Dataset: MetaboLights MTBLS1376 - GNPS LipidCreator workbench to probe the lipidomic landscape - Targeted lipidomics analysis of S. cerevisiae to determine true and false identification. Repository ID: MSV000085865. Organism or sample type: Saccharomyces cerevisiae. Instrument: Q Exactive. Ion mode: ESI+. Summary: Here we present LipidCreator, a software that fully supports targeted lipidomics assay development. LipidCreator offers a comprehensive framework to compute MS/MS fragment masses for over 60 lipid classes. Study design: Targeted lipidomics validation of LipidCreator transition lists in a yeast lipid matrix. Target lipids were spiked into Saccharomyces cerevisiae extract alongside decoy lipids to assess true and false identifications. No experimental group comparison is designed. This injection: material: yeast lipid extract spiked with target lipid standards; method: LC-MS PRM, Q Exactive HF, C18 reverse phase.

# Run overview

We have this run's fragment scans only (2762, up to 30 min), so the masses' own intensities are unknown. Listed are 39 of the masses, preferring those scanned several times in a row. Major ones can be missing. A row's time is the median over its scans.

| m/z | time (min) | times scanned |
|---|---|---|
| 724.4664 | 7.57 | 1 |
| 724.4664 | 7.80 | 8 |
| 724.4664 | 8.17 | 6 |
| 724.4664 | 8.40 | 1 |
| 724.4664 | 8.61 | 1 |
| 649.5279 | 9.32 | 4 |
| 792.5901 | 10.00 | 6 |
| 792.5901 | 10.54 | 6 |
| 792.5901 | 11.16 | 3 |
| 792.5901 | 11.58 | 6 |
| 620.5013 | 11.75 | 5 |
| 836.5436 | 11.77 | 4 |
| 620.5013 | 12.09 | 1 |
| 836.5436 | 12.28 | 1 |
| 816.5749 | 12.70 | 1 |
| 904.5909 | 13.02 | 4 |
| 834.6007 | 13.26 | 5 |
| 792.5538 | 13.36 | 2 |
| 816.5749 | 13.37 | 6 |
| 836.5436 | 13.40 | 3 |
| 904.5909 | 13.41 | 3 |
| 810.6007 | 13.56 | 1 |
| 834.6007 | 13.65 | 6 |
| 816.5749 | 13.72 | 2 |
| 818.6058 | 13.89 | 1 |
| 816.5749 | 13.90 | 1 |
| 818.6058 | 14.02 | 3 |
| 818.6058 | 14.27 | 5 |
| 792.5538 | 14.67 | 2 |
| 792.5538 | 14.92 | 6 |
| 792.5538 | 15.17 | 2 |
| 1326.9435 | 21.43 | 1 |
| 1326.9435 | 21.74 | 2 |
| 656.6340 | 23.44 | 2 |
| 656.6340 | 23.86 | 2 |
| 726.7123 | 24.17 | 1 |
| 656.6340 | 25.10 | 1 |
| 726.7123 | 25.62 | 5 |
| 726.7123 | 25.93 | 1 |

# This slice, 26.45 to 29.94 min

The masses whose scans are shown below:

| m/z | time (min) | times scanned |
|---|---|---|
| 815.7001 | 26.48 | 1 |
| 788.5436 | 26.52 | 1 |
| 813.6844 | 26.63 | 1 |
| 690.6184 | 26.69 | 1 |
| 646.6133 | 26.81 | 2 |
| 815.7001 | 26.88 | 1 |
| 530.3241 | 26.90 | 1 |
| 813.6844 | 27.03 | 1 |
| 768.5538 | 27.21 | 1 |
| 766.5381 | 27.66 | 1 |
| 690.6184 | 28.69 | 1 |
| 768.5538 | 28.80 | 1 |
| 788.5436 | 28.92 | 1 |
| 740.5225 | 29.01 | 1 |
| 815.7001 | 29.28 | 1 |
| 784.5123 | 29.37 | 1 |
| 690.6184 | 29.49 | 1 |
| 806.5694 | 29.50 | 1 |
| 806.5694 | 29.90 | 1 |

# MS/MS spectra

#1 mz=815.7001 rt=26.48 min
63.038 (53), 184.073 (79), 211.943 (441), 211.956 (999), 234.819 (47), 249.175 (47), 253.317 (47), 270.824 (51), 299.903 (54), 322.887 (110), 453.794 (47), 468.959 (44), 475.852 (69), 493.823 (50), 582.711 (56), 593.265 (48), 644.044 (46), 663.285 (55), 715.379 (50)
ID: Ion formula probably C47H96N2O6P+. Some main peaks are unassigned, so the spectrum may be mixed.

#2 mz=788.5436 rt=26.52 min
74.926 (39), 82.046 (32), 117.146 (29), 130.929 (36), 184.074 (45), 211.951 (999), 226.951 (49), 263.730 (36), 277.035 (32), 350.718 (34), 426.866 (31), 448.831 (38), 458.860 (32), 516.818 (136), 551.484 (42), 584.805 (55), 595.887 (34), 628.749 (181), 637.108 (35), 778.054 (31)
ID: Ion formula probably C42H79NO10P+. Some main peaks are unassigned, so the spectrum may be mixed.

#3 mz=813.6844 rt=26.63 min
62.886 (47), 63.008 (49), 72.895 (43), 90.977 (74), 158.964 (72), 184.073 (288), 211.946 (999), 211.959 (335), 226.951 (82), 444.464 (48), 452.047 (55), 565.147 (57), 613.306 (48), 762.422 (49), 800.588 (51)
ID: Ion formula probably C47H94N2O6P+. This scan alone may not settle the call. Some main peaks are unassigned, so the spectrum may be mixed.

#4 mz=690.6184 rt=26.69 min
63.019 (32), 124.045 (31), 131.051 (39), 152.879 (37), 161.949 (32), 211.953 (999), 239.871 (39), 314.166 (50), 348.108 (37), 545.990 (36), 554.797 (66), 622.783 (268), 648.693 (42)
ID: Likely inorganic or metal-containing ion.

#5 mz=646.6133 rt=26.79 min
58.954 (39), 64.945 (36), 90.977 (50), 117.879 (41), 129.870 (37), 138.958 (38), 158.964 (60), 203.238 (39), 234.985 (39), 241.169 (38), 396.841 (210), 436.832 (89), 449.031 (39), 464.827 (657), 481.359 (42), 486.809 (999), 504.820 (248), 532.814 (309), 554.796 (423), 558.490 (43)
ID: Likely inorganic or metal-containing ion.

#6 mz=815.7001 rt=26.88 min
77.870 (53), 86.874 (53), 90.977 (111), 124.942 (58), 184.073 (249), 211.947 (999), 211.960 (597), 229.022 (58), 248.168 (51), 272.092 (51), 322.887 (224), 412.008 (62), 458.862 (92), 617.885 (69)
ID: Ion formula probably C47H96N2O6P+. Some main peaks are unassigned, so the spectrum may be mixed.

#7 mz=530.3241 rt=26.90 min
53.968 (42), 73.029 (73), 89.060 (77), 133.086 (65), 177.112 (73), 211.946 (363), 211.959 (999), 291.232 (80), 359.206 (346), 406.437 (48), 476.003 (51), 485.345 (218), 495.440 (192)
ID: By mass alone: 133.086 C6H13O3+, 89.060 C4H9O2+, 73.029 C3H5O2+.

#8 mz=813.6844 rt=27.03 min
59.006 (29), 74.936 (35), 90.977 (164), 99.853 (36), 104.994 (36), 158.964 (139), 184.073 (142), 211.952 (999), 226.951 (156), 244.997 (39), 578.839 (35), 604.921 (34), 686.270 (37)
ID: Ion formula probably C47H94N2O6P+. Some main peaks are unassigned, so the spectrum may be mixed.

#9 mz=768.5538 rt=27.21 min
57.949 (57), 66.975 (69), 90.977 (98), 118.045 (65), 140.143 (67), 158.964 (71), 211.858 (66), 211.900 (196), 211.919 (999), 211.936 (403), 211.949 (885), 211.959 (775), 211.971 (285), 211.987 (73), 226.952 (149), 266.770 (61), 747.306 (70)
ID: Ion formula probably C43H79NO8P+. Some main peaks are unassigned, so the spectrum may be mixed.

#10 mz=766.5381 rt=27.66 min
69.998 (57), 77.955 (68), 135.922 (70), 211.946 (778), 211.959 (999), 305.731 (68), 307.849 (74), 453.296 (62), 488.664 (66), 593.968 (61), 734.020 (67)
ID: Tentatively the lipid PE 38:5 (C43H76NO8P, [M+H]+).

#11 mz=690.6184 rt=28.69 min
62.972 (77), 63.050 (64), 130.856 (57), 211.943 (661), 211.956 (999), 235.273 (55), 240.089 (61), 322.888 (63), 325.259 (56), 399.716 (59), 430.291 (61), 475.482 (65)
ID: Likely inorganic or metal-containing ion.

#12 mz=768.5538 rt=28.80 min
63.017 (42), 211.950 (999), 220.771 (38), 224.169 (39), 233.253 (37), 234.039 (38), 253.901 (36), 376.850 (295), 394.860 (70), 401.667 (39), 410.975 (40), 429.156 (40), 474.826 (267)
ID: Ion formula probably C43H79NO8P+. Some main peaks are unassigned, so the spectrum may be mixed.

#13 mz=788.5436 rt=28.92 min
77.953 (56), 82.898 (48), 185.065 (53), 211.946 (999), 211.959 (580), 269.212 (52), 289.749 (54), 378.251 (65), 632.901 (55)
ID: Ion formula probably C42H79NO10P+. Some main peaks are unassigned, so the spectrum may be mixed.

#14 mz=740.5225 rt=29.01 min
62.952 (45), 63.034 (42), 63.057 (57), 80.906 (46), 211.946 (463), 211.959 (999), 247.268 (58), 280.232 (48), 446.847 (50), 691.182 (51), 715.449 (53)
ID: Ion formula probably C41H75NO8P+.

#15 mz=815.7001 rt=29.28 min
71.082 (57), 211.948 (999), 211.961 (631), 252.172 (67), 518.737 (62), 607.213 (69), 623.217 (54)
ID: Ion formula probably C47H96N2O6P+. Some main peaks are unassigned, so the spectrum may be mixed.

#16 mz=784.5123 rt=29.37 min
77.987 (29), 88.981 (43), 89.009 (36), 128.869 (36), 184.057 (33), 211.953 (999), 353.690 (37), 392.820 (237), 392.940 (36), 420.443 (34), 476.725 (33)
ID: Ion formula probably C42H75NO10P+. Some main peaks are unassigned, so the spectrum may be mixed.

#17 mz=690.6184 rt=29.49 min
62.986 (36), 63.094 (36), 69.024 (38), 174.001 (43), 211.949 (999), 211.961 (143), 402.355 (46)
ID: Likely inorganic or metal-containing ion.

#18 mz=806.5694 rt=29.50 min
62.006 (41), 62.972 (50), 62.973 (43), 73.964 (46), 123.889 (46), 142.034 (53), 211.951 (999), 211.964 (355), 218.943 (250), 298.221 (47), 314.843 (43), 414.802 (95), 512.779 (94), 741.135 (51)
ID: Ion formula probably C46H81NO8P+. Some main peaks are unassigned, so the spectrum may be mixed.

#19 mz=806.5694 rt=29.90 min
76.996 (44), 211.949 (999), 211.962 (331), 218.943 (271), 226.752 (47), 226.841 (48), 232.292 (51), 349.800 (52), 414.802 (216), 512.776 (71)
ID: Ion formula probably C46H81NO8P+. Some main peaks are unassigned, so the spectrum may be mixed.

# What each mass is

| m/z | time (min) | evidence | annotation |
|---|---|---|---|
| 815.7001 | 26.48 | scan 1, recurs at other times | tentatively C47H96N2O6P+ (the spectrum may be mixed) (perhaps background, or a peak's tail) |
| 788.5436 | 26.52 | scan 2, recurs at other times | tentatively C42H79NO10P+ (the spectrum may be mixed) (perhaps background, or a peak's tail) |
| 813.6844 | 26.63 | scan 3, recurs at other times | tentatively C47H94N2O6P+ (the spectrum may be mixed) (perhaps background, or a peak's tail) |
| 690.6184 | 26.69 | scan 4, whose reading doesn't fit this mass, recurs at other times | unassigned (perhaps background, or a peak's tail) |
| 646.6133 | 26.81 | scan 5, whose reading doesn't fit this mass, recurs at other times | unassigned (perhaps background, or a peak's tail) |
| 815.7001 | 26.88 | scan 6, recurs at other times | tentatively C47H96N2O6P+ (the spectrum may be mixed) (perhaps background, or a peak's tail) |
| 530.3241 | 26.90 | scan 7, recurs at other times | unassigned (perhaps background, or a peak's tail) |
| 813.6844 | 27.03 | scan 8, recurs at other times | tentatively C47H94N2O6P+ (the spectrum may be mixed) (perhaps background, or a peak's tail) |
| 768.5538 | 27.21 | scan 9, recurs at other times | tentatively C43H79NO8P+ (the spectrum may be mixed) (perhaps background, or a peak's tail) |
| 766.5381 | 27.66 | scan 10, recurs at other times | tentatively PE 38:5, C43H76NO8P [M+H]+ (perhaps background, or a peak's tail) |
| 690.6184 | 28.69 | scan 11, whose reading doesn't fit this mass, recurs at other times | unassigned (perhaps background, or a peak's tail) |
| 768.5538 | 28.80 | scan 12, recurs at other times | tentatively C43H79NO8P+ (the spectrum may be mixed) (perhaps background, or a peak's tail) |
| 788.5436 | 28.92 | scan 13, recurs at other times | tentatively C42H79NO10P+ (the spectrum may be mixed) (perhaps background, or a peak's tail) |
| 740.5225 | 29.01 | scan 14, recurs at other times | tentatively C41H75NO8P+ (perhaps background, or a peak's tail) |
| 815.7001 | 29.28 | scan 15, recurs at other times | tentatively C47H96N2O6P+ (the spectrum may be mixed) (perhaps background, or a peak's tail) |
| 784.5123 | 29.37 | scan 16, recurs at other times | tentatively C42H75NO10P+ (the spectrum may be mixed) (perhaps background, or a peak's tail) |
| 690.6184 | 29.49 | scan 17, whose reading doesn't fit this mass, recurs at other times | unassigned (perhaps background, or a peak's tail) |
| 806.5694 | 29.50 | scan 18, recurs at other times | tentatively C46H81NO8P+ (the spectrum may be mixed) (perhaps background, or a peak's tail) |
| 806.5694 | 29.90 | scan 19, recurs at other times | tentatively C46H81NO8P+ (the spectrum may be mixed) (perhaps background, or a peak's tail) |